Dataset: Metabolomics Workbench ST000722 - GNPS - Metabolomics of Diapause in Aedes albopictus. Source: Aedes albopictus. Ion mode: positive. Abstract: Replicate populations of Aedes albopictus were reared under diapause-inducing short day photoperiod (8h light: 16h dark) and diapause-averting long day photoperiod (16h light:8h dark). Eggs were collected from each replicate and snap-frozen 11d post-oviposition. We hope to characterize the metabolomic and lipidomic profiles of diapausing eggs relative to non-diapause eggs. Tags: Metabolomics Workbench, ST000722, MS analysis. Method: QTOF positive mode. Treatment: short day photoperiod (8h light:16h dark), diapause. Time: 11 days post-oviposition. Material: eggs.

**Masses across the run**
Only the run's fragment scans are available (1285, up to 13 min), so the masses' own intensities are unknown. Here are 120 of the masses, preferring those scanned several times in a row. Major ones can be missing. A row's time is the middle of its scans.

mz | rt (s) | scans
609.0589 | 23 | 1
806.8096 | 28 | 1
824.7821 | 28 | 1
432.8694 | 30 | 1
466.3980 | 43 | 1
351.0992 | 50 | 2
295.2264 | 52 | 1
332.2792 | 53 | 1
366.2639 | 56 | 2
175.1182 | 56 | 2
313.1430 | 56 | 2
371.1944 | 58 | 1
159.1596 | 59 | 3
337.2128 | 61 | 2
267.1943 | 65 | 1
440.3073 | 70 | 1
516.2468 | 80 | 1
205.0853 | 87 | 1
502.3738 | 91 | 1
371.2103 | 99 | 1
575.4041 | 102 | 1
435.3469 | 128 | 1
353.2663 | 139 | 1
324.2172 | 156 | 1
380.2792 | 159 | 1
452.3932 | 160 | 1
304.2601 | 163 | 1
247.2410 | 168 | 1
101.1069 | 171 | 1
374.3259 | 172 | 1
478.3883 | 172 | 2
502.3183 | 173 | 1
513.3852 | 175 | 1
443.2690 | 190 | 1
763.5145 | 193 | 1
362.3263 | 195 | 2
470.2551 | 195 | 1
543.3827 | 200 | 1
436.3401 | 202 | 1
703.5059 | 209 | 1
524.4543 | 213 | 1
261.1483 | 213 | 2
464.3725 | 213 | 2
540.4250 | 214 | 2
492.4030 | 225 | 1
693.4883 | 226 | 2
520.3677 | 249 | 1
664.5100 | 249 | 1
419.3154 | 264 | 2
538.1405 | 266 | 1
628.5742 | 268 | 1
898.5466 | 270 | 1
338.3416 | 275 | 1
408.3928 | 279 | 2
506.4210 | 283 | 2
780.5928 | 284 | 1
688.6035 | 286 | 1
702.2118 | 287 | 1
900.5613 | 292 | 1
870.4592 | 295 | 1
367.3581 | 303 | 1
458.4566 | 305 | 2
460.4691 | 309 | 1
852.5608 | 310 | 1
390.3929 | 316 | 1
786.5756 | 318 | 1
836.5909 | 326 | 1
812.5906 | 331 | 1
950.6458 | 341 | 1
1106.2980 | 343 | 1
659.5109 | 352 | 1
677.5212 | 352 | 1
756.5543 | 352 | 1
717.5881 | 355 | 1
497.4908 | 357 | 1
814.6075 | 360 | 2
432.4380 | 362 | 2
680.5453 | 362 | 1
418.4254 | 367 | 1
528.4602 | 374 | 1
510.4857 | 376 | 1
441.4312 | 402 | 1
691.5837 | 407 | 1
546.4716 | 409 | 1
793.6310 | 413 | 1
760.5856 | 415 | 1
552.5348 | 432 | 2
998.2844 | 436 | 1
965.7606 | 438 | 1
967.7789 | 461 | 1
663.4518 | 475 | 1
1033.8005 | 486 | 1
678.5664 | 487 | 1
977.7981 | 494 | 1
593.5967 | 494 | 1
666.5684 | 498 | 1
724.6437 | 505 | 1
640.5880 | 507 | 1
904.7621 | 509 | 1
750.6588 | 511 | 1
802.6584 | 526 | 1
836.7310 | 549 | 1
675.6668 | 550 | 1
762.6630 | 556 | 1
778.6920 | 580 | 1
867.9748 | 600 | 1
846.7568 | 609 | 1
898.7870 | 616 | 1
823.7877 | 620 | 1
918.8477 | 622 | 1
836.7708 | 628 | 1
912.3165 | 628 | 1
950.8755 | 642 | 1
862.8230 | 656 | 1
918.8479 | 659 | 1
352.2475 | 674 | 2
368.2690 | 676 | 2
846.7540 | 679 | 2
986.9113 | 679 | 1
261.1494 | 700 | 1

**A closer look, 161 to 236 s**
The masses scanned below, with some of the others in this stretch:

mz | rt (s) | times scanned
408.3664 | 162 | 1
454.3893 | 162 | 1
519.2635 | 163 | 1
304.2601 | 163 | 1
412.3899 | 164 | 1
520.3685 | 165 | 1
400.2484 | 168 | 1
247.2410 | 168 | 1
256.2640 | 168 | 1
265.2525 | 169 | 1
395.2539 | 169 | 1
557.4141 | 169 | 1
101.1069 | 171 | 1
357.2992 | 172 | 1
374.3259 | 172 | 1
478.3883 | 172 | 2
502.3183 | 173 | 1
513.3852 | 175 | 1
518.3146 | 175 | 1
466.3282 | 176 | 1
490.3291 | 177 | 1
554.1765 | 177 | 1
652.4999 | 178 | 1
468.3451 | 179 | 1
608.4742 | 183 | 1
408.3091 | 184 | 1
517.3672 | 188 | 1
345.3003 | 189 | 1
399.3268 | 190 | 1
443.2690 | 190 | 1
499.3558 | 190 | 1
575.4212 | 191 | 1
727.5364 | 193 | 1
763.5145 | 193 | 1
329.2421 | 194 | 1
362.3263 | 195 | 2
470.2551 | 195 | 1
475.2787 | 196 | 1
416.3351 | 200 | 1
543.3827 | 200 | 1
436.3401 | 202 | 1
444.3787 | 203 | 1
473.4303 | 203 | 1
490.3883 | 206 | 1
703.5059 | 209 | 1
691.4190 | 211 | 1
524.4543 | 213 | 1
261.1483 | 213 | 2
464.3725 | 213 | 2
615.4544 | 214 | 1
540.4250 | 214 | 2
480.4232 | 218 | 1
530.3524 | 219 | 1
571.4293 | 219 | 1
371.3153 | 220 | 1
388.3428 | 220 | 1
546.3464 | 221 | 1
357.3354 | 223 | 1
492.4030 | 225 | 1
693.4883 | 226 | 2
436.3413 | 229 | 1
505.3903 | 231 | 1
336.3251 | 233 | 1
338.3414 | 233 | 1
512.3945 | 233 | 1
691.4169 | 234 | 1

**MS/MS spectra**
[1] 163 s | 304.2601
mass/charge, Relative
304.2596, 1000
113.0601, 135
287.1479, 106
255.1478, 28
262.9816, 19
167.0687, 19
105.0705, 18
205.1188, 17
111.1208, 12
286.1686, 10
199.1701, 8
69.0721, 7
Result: Composition C18H35NNaO+; not identified further. Another ion of the same compound would help confirm this.

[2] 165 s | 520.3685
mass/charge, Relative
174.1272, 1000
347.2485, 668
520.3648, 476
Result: Composition C36H46N3+; not identified further. Estimated probability 0.98.
Peak formulas, by exact mass:
  174.1272 C12H16N+
  347.2485 C24H31N2+
  520.3648 C36H46N3+ (precursor)

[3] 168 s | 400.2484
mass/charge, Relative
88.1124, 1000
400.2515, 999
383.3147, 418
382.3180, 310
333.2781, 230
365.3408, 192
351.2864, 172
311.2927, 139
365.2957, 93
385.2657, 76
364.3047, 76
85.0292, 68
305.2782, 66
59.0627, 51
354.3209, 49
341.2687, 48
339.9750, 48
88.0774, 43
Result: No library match. Formula: undetermined. Small ions: 88.1124 C5H14N+, 85.0292 C4H5O2+.

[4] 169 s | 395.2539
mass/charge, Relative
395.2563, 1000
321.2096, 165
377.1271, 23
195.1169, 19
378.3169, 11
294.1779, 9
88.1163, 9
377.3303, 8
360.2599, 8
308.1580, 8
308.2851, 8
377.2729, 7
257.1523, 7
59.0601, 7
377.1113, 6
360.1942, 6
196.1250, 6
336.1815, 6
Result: Best ion formula, uncertain: C24H36NaO3+. This scan alone may not settle the call.

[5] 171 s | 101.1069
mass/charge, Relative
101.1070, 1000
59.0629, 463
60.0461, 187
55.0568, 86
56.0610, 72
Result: Ion C5H13N2+, likely [M+H]+ of C5H12N2; structure open.

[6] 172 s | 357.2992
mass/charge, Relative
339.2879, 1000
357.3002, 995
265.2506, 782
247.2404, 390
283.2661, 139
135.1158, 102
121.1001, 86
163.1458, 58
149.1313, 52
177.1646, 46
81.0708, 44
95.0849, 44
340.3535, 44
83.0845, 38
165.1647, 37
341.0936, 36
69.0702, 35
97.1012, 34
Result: MG 18:1, C21H40O4, [M+H]+ (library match). Class: monoacylglycerol.
Peak formulas, by exact mass:
  83.0845 C6H11+
  95.0849 C7H11+
  97.1012 C7H13+
  121.1001 C9H13+
  135.1158 C10H15+
  149.1313 C11H17+
  177.1646 C13H21+
  247.2404 C18H31+
  265.2506 C18H33O+
  339.2879 C21H39O3+
  357.3002 C21H41O4+ (precursor)

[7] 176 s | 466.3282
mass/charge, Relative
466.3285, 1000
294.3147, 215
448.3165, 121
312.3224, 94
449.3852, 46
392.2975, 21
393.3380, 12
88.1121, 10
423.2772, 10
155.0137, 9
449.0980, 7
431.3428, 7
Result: Ion C23H49NO6P+, likely [M+H]+ of C23H48NO6P; structure open. Estimated probability 0.96. Likely class: Glycerophospholipids.
Peak formulas, by exact mass:
  88.1121 C5H14N+
  294.3147 C20H40N+
  448.3165 C23H47NO5P+
  466.3285 C23H49NO6P+ (precursor)

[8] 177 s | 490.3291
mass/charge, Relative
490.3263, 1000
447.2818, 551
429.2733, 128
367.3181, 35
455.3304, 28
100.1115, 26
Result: Probably LPE O-18:0, C23H50NO6P, as [M+Na]+. Estimated probability 0.81.
Peak formulas, by exact mass:
  100.1115 C6H14N+
  367.3181 C21H44NaO3+
  429.2733 C21H43NaO5P+
  447.2818 C21H45NaO6P+
  490.3263 C23H50NNaO6P+ (precursor)

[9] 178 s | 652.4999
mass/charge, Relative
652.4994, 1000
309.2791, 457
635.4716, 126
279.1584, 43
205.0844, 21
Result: Ion C34H70NO10+, likely [M+NH4]+ of C34H66O10; structure open. Estimated probability 0.97.
Peak formulas, by exact mass:
  205.0844 C12H13O3+
  279.1584 C16H23O4+
  309.2791 C20H37O2+
  635.4716 C34H67O10+
  652.4994 C34H70NO10+ (precursor)
Possible structures for C34H66O10 [M+NH4]+ (probability):
  CCCCCCCCC=CCCCCCCCC(=O)OCCOCCOCCOCCOCCOCCOCCOCCO: 0.46
  none of these: 0.54

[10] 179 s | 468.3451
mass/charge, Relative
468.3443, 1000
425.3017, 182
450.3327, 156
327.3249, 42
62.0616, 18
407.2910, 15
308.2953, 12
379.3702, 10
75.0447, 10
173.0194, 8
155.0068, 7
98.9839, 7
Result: Appears at about the same time as scan 8, and the two masses fit one molecule, C23H50NO6P, as [M+Na]+ there and [M+H]+ here. Probably LPE O-18:0, C23H50NO6P, as [M+H]+. Estimated probability 0.74.
Peak formulas, by exact mass:
  75.0447 C3H7O2+
  308.2953 C20H38NO+
  327.3249 C21H43O2+
  407.2910 C21H44O5P+
  425.3017 C21H46O6P+
  450.3327 C23H49NO5P+
  468.3443 C23H51NO6P+ (precursor)

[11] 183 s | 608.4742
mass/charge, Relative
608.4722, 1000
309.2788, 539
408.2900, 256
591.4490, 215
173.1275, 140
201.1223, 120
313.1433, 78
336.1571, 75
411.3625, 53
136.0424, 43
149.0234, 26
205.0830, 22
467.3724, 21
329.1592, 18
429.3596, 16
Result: Ion C32H66NO9+, likely [M+NH4]+ of C32H62O9; structure open. Estimated probability 0.87. Likely class: Fatty Acyls. This scan alone may not settle the call.
Peak formulas, by exact mass:
  149.0234 C8H5O3+
  309.2788 C20H37O2+
  591.4490 C32H63O9+
  608.4722 C32H66NO9+ (precursor)
Possible structures for C32H62O9 [M+NH4]+ (probability):
  CCCCCCCCC=CCCCCCCCC(=O)OCCOCCOCCOCCOCCOCCOCCO (in silico): 0.13
  none of these: 0.87

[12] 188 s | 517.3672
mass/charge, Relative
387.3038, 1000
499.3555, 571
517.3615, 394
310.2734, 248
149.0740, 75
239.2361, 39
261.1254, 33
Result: Ion C27H53N2O5S+, likely [M+H]+ of C27H52N2O5S; structure open. Estimated probability 0.95. Likely class: Fatty Acyls.
Peak formulas, by exact mass:
  149.0740 C5H13N2OS+
  310.2734 C19H36NO2+
  387.3038 C21H43N2O2S+
  499.3555 C27H51N2O4S+
  517.3615 C27H53N2O5S+ (precursor)
Possible structures for C27H52N2O5S [M+H]+ (probability):
  CCCCCCCCCCCCCCCC(=O)SCCNC(=O)CCNC(=O)C(O)C(C)(C)CO (in silico): 0.17
  none of these: 0.83

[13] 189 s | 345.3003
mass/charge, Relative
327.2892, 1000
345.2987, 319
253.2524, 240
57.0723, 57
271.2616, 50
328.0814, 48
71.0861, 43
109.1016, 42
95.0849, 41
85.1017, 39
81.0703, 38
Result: Composition C20H41O4+; not identified further. Estimated probability 1.00. Likely class: Glycerolipids.
Peak formulas, by exact mass:
  71.0861 C5H11+
  95.0849 C7H11+
  109.1016 C8H13+
  253.2524 C17H33O+
  271.2616 C17H35O2+
  327.2892 C20H39O3+
  345.2987 C20H41O4+ (precursor)

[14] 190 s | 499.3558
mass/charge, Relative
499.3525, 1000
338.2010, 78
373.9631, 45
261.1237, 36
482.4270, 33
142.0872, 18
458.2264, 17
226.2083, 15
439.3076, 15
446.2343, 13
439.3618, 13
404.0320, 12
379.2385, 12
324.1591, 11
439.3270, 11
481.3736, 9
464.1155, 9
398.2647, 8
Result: Best ion formula, uncertain: C27H51N2O4S+. Another ion of the same compound would help confirm this.

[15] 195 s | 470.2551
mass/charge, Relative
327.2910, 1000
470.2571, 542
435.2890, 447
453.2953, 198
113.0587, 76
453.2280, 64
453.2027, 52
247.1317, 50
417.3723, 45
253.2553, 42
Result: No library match. Ranked ion formulas (unconfirmed): C27H37ClN3O2+, score 0.12.

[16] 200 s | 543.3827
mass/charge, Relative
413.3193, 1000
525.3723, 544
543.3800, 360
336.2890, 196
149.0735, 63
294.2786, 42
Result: Ion C29H55N2O5S+, likely [M+H]+ of C29H54N2O5S; structure open. Estimated probability 0.95. Likely class: Fatty Acyls.
Peak formulas, by exact mass:
  149.0735 C5H13N2OS+
  294.2786 C19H36NO+
  336.2890 C21H38NO2+
  413.3193 C23H45N2O2S+
  525.3723 C29H53N2O4S+
  543.3800 C29H55N2O5S+ (precursor)
Possible structures for C29H54N2O5S [M+H]+ (probability):
  CCCCCCCCC=CCCCCCCCC(=O)SCCNC(=O)CCNC(=O)C(O)C(C)(C)CO (in silico): 0.17
  none of these: 0.83

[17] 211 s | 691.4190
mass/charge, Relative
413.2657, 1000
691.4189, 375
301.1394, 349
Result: Composition C40H60NaO8+; not identified further. Estimated probability 0.93.
Peak formulas, by exact mass:
  301.1394 C16H22NaO4+
  691.4189 C40H60NaO8+ (precursor)

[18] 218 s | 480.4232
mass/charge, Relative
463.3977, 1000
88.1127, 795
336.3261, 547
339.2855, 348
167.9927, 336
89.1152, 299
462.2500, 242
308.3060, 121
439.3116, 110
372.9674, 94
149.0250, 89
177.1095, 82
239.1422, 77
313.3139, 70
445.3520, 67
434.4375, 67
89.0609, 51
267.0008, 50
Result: Best ion formula, uncertain: C26H58NO6+.

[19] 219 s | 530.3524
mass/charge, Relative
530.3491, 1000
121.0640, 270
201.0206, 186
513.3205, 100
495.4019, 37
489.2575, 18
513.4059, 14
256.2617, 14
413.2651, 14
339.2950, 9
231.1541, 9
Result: Ion C28H52NO6S+, likely [M+NH4]+ of C28H48O6S; structure open. Estimated probability 0.94. Likely class: Organic sulfuric acids and derivatives.
Peak formulas, by exact mass:
  121.0640 C8H9O+
  256.2617 C16H34NO+
  513.3205 C28H49O6S+
  530.3491 C28H52NO6S+ (precursor)
Possible structures for C28H48O6S [M+NH4]+ (probability):
  CCCCCCCCCCCCCCCCCCCC(=O)OCCc1ccc(OS(=O)(=O)O)cc1 (in silico): 0.21
  none of these: 0.79

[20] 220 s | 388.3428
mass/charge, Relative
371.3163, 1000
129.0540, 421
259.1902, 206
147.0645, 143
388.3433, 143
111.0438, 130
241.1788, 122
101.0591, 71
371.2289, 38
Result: Composition C22H46NO4+; not identified further. Estimated probability 1.00. Likely class: Fatty Acyls.
Peak formulas, by exact mass:
  101.0591 C5H9O2+
  111.0438 C6H7O2+
  129.0540 C6H9O3+
  147.0645 C6H11O4+
  259.1902 C14H27O4+
  371.3163 C22H43O4+
  388.3433 C22H46NO4+ (precursor)

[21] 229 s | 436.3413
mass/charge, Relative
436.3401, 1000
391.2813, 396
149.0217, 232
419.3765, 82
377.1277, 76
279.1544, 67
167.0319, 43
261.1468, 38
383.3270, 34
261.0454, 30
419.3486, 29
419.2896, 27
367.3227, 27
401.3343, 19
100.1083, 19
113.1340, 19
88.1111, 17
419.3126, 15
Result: Composition C26H46NO4+; not identified further. This scan alone may not settle the call.

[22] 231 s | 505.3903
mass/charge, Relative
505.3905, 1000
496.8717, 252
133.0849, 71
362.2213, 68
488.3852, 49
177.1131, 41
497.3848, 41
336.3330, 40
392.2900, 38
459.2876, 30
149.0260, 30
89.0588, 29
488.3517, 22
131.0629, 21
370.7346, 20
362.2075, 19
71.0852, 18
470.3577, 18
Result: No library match. Formula: undetermined. Small ions: 89.0588 C4H9O2+, 71.0852 C5H11+.

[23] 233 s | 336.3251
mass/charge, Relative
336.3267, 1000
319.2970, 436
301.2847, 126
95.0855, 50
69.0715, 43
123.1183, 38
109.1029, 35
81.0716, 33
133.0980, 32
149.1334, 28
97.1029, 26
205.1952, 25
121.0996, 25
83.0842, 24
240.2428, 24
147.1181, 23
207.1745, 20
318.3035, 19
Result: Best ion formula, uncertain: C22H42NO+. This scan alone may not settle the call.

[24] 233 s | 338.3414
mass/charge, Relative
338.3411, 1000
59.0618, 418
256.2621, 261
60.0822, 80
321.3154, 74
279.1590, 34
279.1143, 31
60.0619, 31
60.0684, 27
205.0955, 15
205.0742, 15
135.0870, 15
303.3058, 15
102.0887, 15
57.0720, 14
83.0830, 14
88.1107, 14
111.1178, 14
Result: Composition C22H44NO+; not identified further. This scan alone may not settle the call.

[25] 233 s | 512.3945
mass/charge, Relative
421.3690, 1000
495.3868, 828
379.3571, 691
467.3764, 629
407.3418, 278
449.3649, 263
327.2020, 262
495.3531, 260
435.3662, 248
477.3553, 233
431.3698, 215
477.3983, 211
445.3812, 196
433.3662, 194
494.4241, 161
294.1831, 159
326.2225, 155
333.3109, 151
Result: Composition C29H54NO6+; not identified further. This scan alone may not settle the call.

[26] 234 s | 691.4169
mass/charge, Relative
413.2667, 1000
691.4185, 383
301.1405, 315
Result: Best ion formula, uncertain: C40H60NaO8+. Estimated probability 0.64.
Peak formulas, by exact mass:
  301.1405 C16H22NaO4+
  691.4185 C40H60NaO8+ (precursor)

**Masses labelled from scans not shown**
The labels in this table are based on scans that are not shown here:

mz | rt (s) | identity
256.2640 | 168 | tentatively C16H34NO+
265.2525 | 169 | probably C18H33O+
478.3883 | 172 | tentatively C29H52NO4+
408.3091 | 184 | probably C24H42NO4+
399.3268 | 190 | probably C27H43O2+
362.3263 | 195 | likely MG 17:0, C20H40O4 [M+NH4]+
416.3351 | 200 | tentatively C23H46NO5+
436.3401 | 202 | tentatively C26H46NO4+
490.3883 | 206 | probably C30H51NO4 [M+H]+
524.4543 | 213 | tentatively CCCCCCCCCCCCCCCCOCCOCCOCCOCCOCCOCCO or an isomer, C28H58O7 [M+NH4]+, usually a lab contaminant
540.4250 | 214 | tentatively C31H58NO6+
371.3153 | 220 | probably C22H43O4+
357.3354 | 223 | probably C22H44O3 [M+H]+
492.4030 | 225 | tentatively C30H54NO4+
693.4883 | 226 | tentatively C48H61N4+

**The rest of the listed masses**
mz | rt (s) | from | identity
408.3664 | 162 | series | likely a PEG-type polymer or detergent, in a series 44.026 Da apart in neutral mass
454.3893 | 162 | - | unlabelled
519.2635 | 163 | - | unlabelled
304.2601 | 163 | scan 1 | probably C18H35NNaO+
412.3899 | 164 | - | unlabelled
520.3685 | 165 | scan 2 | C36H46N3+
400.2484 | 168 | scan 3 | unlabelled
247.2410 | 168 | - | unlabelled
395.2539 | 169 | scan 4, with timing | tentatively C24H36NaO3+, though it may just be [M+K]+ of the molecule that gives 357.2992 (putatively MG 18:1)
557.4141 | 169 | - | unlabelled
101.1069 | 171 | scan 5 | probably C5H12N2 [M+H]+
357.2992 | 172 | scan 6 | putatively MG 18:1, C21H40O4 [M+H]+
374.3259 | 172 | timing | probably [M+NH4]+ of the molecule that gives 357.2992 (putatively MG 18:1)
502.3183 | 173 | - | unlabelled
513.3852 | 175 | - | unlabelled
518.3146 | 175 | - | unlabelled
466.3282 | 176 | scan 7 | probably C23H48NO6P [M+H]+
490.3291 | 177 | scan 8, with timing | probably [M+Na]+ of the molecule that gives 468.3451 (likely LPE O-18:0)
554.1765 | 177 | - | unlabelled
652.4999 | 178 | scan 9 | probably C34H66O10 [M+NH4]+
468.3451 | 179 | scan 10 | likely LPE O-18:0, C23H50NO6P [M+H]+
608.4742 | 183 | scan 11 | probably C32H62O9 [M+NH4]+
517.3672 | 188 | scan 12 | probably C27H52N2O5S [M+H]+
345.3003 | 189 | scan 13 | C20H41O4+
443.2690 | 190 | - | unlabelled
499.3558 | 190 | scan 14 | tentatively C27H51N2O4S+
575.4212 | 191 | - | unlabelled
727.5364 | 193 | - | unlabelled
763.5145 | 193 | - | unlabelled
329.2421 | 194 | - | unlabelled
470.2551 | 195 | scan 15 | unlabelled
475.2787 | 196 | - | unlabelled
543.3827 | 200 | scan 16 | probably C29H54N2O5S [M+H]+
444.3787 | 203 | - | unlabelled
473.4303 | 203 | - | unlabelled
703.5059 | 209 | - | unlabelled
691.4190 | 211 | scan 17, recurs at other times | C40H60NaO8+ (perhaps background, or a peak's tail)
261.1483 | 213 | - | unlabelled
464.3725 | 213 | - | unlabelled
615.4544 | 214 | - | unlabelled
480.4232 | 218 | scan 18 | tentatively C26H58NO6+
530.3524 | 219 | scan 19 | probably C28H48O6S [M+NH4]+
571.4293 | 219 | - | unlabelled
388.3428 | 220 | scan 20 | C22H46NO4+
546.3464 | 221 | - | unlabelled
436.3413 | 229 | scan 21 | probably C26H46NO4+
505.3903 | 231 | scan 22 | unlabelled
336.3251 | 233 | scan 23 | tentatively C22H42NO+
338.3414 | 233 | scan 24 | probably C22H44NO+
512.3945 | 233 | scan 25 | probably C29H54NO6+
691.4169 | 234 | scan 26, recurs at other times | tentatively C40H60NaO8+ (perhaps background, or a peak's tail)

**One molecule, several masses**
- At 172 s, 2 masses probably come from one molecule, putatively MG 18:1 (C21H40O4): 357.2992 [M+H]+ and 374.3259 [M+NH4]+.
- At 179 s, 2 masses probably come from one molecule, likely LPE O-18:0 (C23H50NO6P): 468.3451 [M+H]+ and 490.3291 [M+Na]+.